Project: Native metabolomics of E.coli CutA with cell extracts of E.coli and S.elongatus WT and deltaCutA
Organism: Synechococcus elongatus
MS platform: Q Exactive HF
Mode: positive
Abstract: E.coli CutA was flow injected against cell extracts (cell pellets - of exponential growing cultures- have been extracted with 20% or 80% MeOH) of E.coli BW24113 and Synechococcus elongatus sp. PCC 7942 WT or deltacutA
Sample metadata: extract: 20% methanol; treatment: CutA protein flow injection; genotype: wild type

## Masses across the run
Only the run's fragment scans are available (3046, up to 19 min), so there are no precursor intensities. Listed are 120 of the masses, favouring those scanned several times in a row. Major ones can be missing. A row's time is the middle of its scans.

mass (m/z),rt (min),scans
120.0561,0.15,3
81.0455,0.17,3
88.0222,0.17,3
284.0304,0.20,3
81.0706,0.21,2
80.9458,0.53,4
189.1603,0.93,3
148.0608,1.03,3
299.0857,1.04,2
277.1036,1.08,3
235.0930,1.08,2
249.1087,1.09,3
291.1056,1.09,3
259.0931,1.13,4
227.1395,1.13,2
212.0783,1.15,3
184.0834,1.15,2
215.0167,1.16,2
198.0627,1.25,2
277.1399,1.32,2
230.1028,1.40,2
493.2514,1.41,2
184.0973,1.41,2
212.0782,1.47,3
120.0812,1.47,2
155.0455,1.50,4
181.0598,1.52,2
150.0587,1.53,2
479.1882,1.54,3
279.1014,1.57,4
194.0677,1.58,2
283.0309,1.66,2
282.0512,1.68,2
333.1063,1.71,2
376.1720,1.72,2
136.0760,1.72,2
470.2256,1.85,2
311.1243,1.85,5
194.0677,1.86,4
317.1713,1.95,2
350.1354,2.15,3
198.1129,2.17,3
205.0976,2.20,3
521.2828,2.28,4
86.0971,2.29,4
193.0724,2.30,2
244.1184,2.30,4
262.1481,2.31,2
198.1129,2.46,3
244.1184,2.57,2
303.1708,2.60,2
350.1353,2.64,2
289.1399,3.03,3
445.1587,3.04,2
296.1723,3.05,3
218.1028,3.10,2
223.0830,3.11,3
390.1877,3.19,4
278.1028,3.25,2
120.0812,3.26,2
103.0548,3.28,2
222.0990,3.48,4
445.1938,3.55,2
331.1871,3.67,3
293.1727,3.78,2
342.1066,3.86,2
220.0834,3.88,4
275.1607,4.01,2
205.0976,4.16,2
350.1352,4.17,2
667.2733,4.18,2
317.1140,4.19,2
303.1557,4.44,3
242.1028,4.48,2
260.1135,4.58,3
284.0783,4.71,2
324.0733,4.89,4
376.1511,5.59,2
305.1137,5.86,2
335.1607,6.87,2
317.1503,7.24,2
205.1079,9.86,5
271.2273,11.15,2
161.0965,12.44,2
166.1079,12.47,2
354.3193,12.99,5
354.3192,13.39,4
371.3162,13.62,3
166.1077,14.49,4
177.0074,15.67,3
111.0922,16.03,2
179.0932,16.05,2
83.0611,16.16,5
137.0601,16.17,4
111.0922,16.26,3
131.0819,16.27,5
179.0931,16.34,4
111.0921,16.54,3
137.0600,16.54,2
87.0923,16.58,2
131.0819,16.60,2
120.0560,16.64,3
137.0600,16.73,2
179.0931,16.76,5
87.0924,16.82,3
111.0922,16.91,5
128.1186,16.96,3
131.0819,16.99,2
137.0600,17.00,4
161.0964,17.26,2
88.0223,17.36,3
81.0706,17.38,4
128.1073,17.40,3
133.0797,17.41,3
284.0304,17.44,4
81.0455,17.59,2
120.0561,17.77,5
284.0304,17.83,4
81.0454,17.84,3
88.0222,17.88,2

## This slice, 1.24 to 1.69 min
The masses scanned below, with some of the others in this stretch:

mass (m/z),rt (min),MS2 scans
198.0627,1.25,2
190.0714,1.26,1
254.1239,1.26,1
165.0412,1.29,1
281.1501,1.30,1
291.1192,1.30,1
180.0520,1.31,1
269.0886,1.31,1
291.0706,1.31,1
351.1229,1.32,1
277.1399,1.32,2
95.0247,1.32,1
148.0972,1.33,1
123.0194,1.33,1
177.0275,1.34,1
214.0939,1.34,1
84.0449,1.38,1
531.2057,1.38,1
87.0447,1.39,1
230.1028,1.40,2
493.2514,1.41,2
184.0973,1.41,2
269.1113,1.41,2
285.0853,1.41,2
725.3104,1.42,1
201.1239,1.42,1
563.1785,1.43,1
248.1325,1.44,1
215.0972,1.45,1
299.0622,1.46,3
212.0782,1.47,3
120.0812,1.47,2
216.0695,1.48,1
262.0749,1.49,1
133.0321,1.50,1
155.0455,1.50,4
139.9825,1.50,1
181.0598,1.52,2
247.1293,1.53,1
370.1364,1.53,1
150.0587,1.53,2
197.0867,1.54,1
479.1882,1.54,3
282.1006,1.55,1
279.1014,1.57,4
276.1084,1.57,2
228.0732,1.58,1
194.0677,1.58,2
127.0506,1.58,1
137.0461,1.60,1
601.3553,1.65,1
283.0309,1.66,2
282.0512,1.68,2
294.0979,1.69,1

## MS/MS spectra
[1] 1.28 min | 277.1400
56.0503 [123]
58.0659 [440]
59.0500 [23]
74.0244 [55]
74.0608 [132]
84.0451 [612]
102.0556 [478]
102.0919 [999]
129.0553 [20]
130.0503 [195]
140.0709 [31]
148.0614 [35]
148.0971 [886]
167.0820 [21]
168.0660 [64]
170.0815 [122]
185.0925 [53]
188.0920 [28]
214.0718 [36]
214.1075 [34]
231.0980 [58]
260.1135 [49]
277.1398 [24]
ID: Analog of gamma-Glutamylleucine (CC(C)CC(NC(=O)CCC(N)C(=O)O)C(=O)O); mass difference +15.9949, +O. Ion C11H21N2O6+, neutral C11H20N2O6. The link is tentative.
Peak formulas, by exact mass:
56.0503 = C3H6N+
84.0451 = C4H6NO+ (loss of C7H15NO5)
102.0556 = C4H8NO2+ (loss of C7H13NO4)
102.0919 = C5H12NO+ (loss of C6H9NO5)
130.0503 = C5H8NO3+ (loss of C6H13NO3)
148.0971 = C6H14NO3+ (loss of C5H7NO3)
214.1075 = C10H16NO4+ (loss of CH5NO2)
260.1135 = C11H18NO6+ (loss of NH3)
277.1398 = C11H21N2O6+ (precursor)

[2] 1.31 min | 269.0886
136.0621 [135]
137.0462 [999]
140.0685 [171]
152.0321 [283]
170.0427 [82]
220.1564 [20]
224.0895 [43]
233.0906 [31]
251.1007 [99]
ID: [M+H]+ of C10H12N4O5, probably Inosine, O=c1nc[nH]c2c1ncn2C1OC(CO)C(O)C1O. A better scan would help confirm this. (p = 0.73).
Chance of each structure for C10H12N4O5 [M+H]+:
73% Inosine, O=c1nc[nH]c2c1ncn2C1OC(CO)C(O)C1O
11% Allopurinol riboside, OCC1OC(n2ncc3c(O)ncnc32)C(O)C1O
16% other
Peak formulas, by exact mass:
137.0462 = C5H5N4O+ from *n1cnc2c(=O)nc[nH]c21

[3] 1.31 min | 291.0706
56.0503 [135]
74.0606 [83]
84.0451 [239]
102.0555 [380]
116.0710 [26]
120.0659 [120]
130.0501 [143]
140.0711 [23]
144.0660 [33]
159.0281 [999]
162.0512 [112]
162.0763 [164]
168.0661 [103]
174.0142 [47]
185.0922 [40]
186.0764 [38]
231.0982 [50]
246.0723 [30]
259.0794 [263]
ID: Elutes with scan 2, and together they fit one molecule, C10H12N4O5, as [M+H]+ there and [M+Na]+ here. [M+Na]+ of C10H12N4O5, probably Inosine, O=c1nc[nH]c2c1ncn2C1OC(CO)C(O)C1O. This ion alone may not settle the call. (p = 0.72).
Peak formulas, by exact mass:
56.0503 = C3H6N+
74.0606 = C3H8NO+
84.0451 = C4H6NO+
102.0555 = C4H8NO2+ (loss of C6H4N3NaO3)
120.0659 = C4H10NO3+ (loss of C6H2N3NaO2)
130.0501 = C5H8NO3+ (loss of C5H4N3NaO2)
159.0281 = C5H4N4NaO+ (loss of C5H8O4)
162.0512 = C4H8N3O4+ (loss of C6H4NNaO)
168.0661 = C8H10NO3+ (loss of C2H2N3NaO2)

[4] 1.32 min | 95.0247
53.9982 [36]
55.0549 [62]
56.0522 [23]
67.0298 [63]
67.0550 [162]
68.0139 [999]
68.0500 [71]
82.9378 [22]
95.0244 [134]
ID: Losses from the precursor: HCN to 68.0139. Low-mass fragments fit 67.0298 C3H3N2+.

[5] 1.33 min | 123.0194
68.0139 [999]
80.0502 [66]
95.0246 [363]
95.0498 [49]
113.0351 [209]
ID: Best ion formula, uncertain: C5H3N2O2+. (p = 0.69).
Peak formulas, by exact mass:
68.0139 = C3H2NO+ (loss of C2HNO)
95.0246 = C4H3N2O+ (loss of CO)

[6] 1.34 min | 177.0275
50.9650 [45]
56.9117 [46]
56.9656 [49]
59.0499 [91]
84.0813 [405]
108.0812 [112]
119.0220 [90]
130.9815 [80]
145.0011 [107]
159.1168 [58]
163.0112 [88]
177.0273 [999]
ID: The ion is C6H6N2NaO3+. This ion alone may not settle the call.

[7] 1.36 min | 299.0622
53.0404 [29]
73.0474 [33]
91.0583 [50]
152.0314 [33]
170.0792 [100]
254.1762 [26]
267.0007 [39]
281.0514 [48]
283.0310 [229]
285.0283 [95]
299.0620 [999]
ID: Reads as metal adduct ion. (p = 0.52)

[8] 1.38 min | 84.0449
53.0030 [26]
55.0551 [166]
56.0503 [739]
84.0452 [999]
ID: Likely formula C4H5NO ([M+H]+, ion C4H6NO+). (p = 0.80).
Peak formulas, by exact mass:
56.0503 = C3H6N+ (loss of CO)
84.0452 = C4H6NO+ (precursor)

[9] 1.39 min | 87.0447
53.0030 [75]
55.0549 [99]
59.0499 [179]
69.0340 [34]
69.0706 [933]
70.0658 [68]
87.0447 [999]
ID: Losses from the precursor: CO to 59.0499. Low-mass fragments fit 55.0549 C4H7+.

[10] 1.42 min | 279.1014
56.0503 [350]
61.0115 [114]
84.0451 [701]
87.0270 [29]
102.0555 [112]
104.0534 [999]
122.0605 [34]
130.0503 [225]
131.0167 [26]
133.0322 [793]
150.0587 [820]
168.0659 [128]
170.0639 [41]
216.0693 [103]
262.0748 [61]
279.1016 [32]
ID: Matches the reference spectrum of gamma-Glutamylmethionine. Formula C10H18N2O5S, ion [M+H]+, structure CSCCC(NC(=O)CCC(N)C(=O)O)C(=O)O. Compound class: Carboxylic acids and derivatives.
Peak formulas, by exact mass:
56.0503 = C3H6N+
61.0115 = C2H5S+
84.0451 = C4H6NO+ (loss of C6H13NO4S)
87.0270 = C4H7S+ (loss of C6H12N2O5)
102.0555 = C4H8NO2+ from *CCC(N)C(=O)O
104.0534 = C4H10NS+ (loss of C6H9NO5)
122.0605 = C7H8NO+
130.0503 = C5H8NO3+ from *C(=O)CCC(N)C(=O)O
131.0167 = C5H7O2S+ (loss of C5H12N2O3)
133.0322 = C5H9O2S+ from *C(CCSC)C(=O)O
150.0587 = C5H12NO2S+ from *NC(CCSC)C(=O)O
168.0659 = C8H10NO3+
170.0639 = C8H12NOS+ (loss of C2H7NO4)
216.0693 = C9H14NO3S+ (loss of CH5NO2)
262.0748 = C10H16NO5S+ (loss of NH3)
279.1016 = C10H19N2O5S+ (precursor)

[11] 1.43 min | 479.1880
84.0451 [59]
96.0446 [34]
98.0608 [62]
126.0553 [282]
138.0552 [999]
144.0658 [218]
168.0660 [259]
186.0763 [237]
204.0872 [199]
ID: [M+H-H2O]+ of C19H32N2O13; probably (NAG)(NAM)-None, CC(=O)NC1C(OC2C(CO)OC(O)C(NC(C)=O)C2OC(C)C(=O)O)OC(CO)C(O)C1O or a near isomer. (p = 0.82). Likely class: Organooxygen compounds.
Chance of each structure:
48% (NAG)(NAM)-None, CC(=O)NC1C(OC2C(CO)OC(O)C(NC(C)=O)C2OC(C)C(=O)O)OC(CO)C(O)C1O as [M+H-H2O]+
7% (NAG)(anNAM)-None, CC(=O)NC1C(OC2C3COC(O3)C(NC(C)=O)C2OC(C)C(=O)O)OC(CO)C(O)C1O as [M+H]+
7% beta-MurNAc-(1->4)-GlcpNAc, CC(=O)NC1C(O)OC(CO)C(OC2OC(CO)C(O)C(OC(C)C(=O)O)C2NC(C)=O)C1O as [M+H-H2O]+
3% CC(=O)NC1C(OC(=O)C(C)OC2C(O)C(CO)OC(O)C2NC(C)=O)OC(CO)C(O)C1O as [M+H-H2O]+
35% other
Peak formulas, by exact mass:
84.0451 = C4H6NO+
98.0608 = C5H8NO+
126.0553 = C6H8NO2+
138.0552 = C7H8NO2+
144.0658 = C6H10NO3+
168.0660 = C8H10NO3+
186.0763 = C8H12NO4+
204.0872 = C8H14NO5+

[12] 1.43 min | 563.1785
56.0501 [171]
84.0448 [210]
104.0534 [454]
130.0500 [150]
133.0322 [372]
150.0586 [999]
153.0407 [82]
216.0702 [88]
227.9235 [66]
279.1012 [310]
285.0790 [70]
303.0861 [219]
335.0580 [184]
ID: Low-mass fragments fit 130.0500 C5H8NO3+, 84.0448 C4H6NO+, 56.0501 C3H6N+. Commonly read as 84.0448 (glutamate or glutamine fragment), though other structures fit.

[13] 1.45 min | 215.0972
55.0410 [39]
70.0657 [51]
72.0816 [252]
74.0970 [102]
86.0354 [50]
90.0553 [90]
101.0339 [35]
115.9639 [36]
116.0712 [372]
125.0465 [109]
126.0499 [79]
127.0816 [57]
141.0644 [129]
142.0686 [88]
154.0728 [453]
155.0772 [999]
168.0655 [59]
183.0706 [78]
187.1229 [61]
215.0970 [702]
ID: Likely formula C7H11N5O3 ([M+H]+, ion C7H12N5O3+). (p = 0.93) Likely class: Carboxylic acids and derivatives. What was isolated is the M+1 isotope of that ion.

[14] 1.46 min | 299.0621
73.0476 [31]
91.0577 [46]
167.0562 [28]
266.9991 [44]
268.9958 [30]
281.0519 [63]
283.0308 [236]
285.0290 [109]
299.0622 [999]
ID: Reads as metal adduct ion. (p = 0.52)

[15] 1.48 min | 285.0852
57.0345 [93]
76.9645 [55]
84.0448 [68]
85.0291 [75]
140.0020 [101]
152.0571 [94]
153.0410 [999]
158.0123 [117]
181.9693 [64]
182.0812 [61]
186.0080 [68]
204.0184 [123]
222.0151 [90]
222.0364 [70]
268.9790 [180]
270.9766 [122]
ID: The ion is C10H18KN2O5+. This ion alone may not settle the call.

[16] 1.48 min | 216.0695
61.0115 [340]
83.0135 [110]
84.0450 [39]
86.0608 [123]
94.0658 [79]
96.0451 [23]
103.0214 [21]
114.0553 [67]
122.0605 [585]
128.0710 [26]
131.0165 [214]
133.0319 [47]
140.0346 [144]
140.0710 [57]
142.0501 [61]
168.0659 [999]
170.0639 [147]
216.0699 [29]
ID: The ion is C9H14NO3S+. (p = 1.00). Likely class: Carboxylic acids and derivatives.
Peak formulas, by exact mass:
61.0115 = C2H5S+ (loss of C7H9NO3)
83.0135 = C4H3O2+ (loss of C5H11NOS)
86.0608 = C4H8NO+ (loss of C5H6O2S)
94.0658 = C6H8N+ (loss of C3H6O3S)
114.0553 = C5H8NO2+ (loss of C4H6OS)
122.0605 = C7H8NO+ (loss of C2H6O2S)
131.0165 = C5H7O2S+ (loss of C4H7NO)
133.0319 = C5H9O2S+ (loss of C4H5NO)
140.0346 = C6H6NO3+ (loss of C3H8S)
140.0710 = C7H10NO2+ (loss of C2H4OS)
142.0501 = C6H8NO3+ (loss of C3H6S)
168.0659 = C8H10NO3+ (loss of CH4S)
170.0639 = C8H12NOS+ (loss of CH2O2)
216.0699 = C9H14NO3S+ (precursor)

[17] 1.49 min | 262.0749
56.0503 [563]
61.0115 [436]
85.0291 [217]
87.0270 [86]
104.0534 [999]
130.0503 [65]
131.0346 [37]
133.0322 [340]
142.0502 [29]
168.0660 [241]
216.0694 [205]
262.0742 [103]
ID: Appears at about the same time as scan 10, and the two masses fit one molecule, C10H18N2O5S, as [M+H]+ there and [M+H-NH3]+ here. So this ion is probably C10H16NO5S+.
Chance of each structure for C10H15NO5S [M+H]+:
5% CSCCC(NC(=O)C1CCC(=O)O1)C(=O)O (in silico)
5% CSCCC(NC(=O)C1=COCCO1)C(=O)O
4% CSCCC(NC(=O)CCC(=O)C=O)C(=O)O (in silico)
86% other
Peak formulas, by exact mass:
56.0503 = C3H6N+
61.0115 = C2H5S+
85.0291 = C4H5O2+ (loss of C6H11NO3S)
87.0270 = C4H7S+ (loss of C6H9NO5)
104.0534 = C4H10NS+ (loss of C6H6O5)
130.0503 = C5H8NO3+ (loss of C5H8O2S)
133.0322 = C5H9O2S+ (loss of C5H7NO3)
168.0660 = C8H10NO3+ (loss of C2H6O2S)
216.0694 = C9H14NO3S+ (loss of CH2O2)
262.0742 = C10H16NO5S+ (precursor)

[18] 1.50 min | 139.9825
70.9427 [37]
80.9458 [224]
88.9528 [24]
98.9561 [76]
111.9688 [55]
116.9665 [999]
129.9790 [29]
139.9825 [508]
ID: Reads as inorganic or metal-containing ion. (p = 0.80)

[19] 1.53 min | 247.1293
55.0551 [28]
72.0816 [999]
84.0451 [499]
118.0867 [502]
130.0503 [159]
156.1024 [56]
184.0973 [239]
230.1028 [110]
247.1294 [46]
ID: [M+H]+ of C10H18N2O5, probably gamma-glutamylvaline, CC(C)C(NC(=O)CCC(N)C(=O)O)C(=O)O. (p = 0.71). Likely class: Carboxylic acids and derivatives.
Chance of each structure for C10H18N2O5 [M+H]+:
71% gamma-glutamylvaline, CC(C)C(NC(=O)CCC(N)C(=O)O)C(=O)O
4% 2-amino-5-[[(1S)-1-carboxybutyl]amino]-5-oxopentanoic acid, CCCC(NC(=O)CCC(N)C(=O)O)C(=O)O
25% other
Peak formulas, by exact mass:
72.0816 = C4H10N+ valine immonium
84.0451 = C4H6NO+ (loss of C6H13NO4)
118.0867 = C5H12NO2+ from *NC(C(=O)O)C(C)C
130.0503 = C5H8NO3+ from *C(=O)CCC(N)C(=O)O
156.1024 = C8H14NO2+ (loss of C2H5NO3)
184.0973 = C9H14NO3+ (loss of CH5NO2)
230.1028 = C10H16NO5+ (loss of NH3)
247.1294 = C10H19N2O5+ (precursor)

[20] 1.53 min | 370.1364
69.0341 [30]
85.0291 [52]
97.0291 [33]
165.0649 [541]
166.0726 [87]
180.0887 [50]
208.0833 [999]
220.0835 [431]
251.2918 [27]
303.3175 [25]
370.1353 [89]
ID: Losses from the precursor: C6H10O5 to 208.0833. Candidate ion formulas, none certain: C14H20N5O7+, score 0.72. The first would be C14H19N5O7 as [M+H]+. Under C14H20N5O7+: assigned product ions: 220.0835 C9H10N5O2+, 180.0887 C7H10N5O+, 85.0291 C4H5O2+.

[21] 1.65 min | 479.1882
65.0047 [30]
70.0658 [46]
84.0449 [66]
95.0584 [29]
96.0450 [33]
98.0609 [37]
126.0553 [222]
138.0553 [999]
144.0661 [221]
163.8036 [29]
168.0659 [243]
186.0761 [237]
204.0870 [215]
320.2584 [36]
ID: [M+H-H2O]+ of C19H32N2O13; probably (NAG)(NAM)-None, CC(=O)NC1C(OC2C(CO)OC(O)C(NC(C)=O)C2OC(C)C(=O)O)OC(CO)C(O)C1O or a near isomer. (p = 0.82). Likely class: Organooxygen compounds.
Chance of each structure:
48% (NAG)(NAM)-None, CC(=O)NC1C(OC2C(CO)OC(O)C(NC(C)=O)C2OC(C)C(=O)O)OC(CO)C(O)C1O as [M+H-H2O]+
7% (NAG)(anNAM)-None, CC(=O)NC1C(OC2C3COC(O3)C(NC(C)=O)C2OC(C)C(=O)O)OC(CO)C(O)C1O as [M+H]+
7% beta-MurNAc-(1->4)-GlcpNAc, CC(=O)NC1C(O)OC(CO)C(OC2OC(CO)C(O)C(OC(C)C(=O)O)C2NC(C)=O)C1O as [M+H-H2O]+
3% CC(=O)NC1C(OC(=O)C(C)OC2C(O)C(CO)OC(O)C2NC(C)=O)OC(CO)C(O)C1O as [M+H-H2O]+
35% other
Peak formulas, by exact mass:
70.0658 = C4H8N+
84.0449 = C4H6NO+
126.0553 = C6H8NO2+
138.0553 = C7H8NO2+
144.0661 = C6H10NO3+
168.0659 = C8H10NO3+
186.0761 = C8H12NO4+
204.0870 = C8H14NO5+

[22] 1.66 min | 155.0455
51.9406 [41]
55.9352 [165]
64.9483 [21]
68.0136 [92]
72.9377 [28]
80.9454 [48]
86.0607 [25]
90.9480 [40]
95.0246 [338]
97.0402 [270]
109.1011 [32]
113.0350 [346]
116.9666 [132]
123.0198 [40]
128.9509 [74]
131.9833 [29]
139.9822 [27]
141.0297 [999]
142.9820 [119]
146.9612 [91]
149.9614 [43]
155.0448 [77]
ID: Best ion formula, uncertain: C6H7N2O3+. This spectrum alone may not be enough to confirm it. (p = 0.80).
Chance of each structure for C6H6N2O3 [M+H]+:
34% methyl 2-oxo-1H-pyrazine-3-carboxylate, COC(=O)c1ncc[nH]c1=O
66% other
Peak formulas, by exact mass:
68.0136 = C3H2NO+ (loss of C3H5NO2)
95.0246 = C4H3N2O+ (loss of C2H4O2)
97.0402 = C4H5N2O+ (loss of C2H2O2)
113.0350 = C4H5N2O2+ (loss of C2H2O)
141.0297 = C5H5N2O3+ (loss of CH2)
155.0448 = C6H7N2O3+ (precursor)

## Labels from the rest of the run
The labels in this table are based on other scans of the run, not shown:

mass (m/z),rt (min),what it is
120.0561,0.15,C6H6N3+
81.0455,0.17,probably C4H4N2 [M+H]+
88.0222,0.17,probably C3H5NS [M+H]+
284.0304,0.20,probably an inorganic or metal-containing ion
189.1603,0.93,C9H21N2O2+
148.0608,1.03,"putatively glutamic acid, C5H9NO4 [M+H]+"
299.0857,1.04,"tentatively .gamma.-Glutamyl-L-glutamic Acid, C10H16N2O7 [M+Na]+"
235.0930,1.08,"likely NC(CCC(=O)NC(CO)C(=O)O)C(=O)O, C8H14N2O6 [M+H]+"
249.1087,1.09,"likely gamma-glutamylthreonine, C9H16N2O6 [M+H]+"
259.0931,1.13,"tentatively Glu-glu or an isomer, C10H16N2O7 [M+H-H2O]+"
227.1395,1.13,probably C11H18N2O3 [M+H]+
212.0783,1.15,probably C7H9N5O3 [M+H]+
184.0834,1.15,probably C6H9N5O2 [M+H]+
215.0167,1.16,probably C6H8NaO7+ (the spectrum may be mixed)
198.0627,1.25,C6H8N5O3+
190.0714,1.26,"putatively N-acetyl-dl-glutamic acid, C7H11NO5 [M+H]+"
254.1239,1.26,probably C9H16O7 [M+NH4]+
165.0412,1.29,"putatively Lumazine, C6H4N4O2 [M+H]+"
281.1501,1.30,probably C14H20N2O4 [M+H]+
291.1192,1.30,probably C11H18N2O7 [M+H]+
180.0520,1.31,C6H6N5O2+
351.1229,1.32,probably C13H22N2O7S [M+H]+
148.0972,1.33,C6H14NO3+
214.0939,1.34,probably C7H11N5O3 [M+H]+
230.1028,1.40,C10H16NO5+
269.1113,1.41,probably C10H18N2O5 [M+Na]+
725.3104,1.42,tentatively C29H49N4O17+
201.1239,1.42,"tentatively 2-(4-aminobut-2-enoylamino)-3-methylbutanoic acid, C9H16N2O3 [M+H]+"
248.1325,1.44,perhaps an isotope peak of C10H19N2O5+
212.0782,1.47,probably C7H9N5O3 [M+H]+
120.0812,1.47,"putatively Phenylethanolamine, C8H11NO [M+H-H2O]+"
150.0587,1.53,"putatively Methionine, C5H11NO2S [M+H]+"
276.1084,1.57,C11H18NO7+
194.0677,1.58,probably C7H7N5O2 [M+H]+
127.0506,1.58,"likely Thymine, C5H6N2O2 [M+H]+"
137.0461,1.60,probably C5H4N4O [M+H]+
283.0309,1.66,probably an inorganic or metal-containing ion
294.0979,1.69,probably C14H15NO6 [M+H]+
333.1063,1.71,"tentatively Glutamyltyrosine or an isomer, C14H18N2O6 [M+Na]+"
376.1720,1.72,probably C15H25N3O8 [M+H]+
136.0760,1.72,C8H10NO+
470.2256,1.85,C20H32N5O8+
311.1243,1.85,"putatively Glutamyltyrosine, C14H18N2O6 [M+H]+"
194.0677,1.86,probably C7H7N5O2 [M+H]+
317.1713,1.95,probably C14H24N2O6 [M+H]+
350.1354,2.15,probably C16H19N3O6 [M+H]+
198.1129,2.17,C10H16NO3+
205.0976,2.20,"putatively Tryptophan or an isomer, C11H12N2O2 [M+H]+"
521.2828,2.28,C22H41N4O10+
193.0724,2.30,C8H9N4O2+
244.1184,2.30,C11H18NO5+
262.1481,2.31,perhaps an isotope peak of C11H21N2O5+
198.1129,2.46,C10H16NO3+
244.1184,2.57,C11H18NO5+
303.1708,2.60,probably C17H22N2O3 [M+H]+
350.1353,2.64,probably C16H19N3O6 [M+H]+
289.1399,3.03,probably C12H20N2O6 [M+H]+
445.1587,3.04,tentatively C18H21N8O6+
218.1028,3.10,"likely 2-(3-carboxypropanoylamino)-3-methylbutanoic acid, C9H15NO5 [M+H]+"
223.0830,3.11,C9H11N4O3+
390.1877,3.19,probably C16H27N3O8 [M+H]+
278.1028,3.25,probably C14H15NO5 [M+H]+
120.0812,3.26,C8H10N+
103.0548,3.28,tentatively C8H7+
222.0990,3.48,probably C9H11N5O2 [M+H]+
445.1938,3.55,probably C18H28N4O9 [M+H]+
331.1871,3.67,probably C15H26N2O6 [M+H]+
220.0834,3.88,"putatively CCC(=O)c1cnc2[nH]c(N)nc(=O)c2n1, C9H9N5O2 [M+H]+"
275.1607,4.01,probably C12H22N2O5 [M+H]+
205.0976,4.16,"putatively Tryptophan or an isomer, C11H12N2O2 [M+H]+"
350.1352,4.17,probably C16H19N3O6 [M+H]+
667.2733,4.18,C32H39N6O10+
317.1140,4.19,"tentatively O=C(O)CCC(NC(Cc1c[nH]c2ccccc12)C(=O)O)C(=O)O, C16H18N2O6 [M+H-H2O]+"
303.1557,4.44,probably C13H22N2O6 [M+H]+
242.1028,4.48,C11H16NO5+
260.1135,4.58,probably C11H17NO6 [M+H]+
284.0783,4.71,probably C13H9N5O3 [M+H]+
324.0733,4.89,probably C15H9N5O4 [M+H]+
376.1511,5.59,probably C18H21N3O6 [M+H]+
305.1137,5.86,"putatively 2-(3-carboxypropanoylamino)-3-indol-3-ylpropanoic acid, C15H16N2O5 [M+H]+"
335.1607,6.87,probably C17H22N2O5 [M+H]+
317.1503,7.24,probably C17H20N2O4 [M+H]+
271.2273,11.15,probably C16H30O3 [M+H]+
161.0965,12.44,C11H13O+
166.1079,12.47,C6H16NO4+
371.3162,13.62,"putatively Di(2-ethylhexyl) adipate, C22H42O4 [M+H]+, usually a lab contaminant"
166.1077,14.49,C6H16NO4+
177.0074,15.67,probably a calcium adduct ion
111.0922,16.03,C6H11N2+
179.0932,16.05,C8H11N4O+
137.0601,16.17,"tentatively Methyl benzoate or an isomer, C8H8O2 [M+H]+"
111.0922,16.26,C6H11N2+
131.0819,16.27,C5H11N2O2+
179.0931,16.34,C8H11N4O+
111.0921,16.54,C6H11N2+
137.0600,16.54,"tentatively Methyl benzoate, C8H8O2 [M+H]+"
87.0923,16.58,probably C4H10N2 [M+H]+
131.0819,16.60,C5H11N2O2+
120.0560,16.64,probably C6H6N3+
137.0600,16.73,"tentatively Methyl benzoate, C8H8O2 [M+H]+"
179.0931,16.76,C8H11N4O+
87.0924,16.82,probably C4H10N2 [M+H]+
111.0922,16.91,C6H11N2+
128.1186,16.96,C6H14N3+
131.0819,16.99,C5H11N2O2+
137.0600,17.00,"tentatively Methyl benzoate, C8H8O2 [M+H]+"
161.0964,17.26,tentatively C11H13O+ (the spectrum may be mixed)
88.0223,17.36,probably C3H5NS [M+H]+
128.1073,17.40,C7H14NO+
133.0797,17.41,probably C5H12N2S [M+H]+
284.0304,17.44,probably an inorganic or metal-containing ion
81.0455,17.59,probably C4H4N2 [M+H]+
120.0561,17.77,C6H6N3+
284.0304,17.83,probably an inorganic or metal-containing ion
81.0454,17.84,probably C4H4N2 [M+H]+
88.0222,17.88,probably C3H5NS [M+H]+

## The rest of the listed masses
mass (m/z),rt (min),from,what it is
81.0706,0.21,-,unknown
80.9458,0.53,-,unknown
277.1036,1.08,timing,probably [M+H]+ of the molecule that gives 299.0857 (tentatively .gamma.-Glutamyl-L-glutamic Acid)
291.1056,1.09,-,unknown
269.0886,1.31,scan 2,"likely Inosine, C10H12N4O5 [M+H]+"
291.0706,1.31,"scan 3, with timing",probably [M+Na]+ of the molecule that gives 269.0886 (likely Inosine)
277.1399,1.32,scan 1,C11H21N2O6+
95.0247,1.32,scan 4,unknown
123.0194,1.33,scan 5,tentatively C5H3N2O2+
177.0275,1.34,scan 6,probably C6H6N2NaO3+
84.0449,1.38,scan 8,probably C4H5NO [M+H]+
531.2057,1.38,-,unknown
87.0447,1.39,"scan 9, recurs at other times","unknown (perhaps background, or a peak's tail)"
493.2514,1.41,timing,probably [2M+H]+ of the molecule that gives 269.1113 (C10H18N2O5)
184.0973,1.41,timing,probably [M+H-NH3]+ of the molecule that gives 201.1239 (C9H16N2O3)
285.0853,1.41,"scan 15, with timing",probably [M+K]+ of the molecule that gives 269.1113 (C10H18N2O5)
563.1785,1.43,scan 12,unknown
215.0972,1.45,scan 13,perhaps an isotope peak of C7H12N5O3+
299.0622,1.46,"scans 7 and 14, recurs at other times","probably a metal adduct ion (perhaps background, or a peak's tail)"
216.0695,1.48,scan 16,C9H14NO3S+
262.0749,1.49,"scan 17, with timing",probably [M+H-NH3]+ of the molecule that gives 279.1014 (putatively gamma-Glutamylmethionine)
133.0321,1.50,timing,probably [M+H-NH3]+ of the molecule that gives 150.0587 (putatively Methionine)
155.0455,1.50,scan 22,tentatively C6H7N2O3+
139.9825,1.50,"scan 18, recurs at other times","probably an inorganic or metal-containing ion (perhaps background, or a peak's tail)"
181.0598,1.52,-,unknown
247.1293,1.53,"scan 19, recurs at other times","likely gamma-glutamylvaline, C10H18N2O5 [M+H]+ (perhaps background, or a peak's tail)"
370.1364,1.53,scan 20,unknown
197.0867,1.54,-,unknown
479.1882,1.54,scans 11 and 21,"likely (NAG)(NAM)-None or an isomer, C19H32N2O13 [M+H-H2O]+"
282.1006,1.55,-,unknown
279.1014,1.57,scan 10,"putatively gamma-Glutamylmethionine, C10H18N2O5S [M+H]+"
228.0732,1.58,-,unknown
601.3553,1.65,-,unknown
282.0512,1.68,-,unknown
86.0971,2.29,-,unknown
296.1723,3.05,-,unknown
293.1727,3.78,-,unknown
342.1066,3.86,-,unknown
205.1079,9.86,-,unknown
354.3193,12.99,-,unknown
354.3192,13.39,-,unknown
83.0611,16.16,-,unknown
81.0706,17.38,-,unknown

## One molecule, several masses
- At 1.04 min, 2 masses probably come from one molecule, tentatively .gamma.-Glutamyl-L-glutamic Acid (C10H16N2O7): 299.0857 [M+Na]+ and 277.1036 [M+H]+.
- At 1.31 min, 2 masses probably come from one molecule, likely Inosine (C10H12N4O5): 269.0886 [M+H]+ and 291.0706 [M+Na]+.
- At 1.41 min, 3 masses probably come from one molecule, C10H18N2O5: 269.1113 [M+Na]+, 285.0853 [M+K]+ and 493.2514 [2M+H]+.
- At 1.42 min, 2 masses probably come from one molecule, tentatively 2-(4-aminobut-2-enoylamino)-3-methylbutanoic acid (C9H16N2O3): 201.1239 [M+H]+ and 184.0973 [M+H-NH3]+.
- At 1.53 min, 2 masses probably come from one molecule, putatively Methionine (C5H11NO2S): 150.0587 [M+H]+ and 133.0321 [M+H-NH3]+.
- At 1.57 min, 2 masses probably come from one molecule, putatively gamma-Glutamylmethionine (C10H18N2O5S): 279.1014 [M+H]+ and 262.0749 [M+H-NH3]+.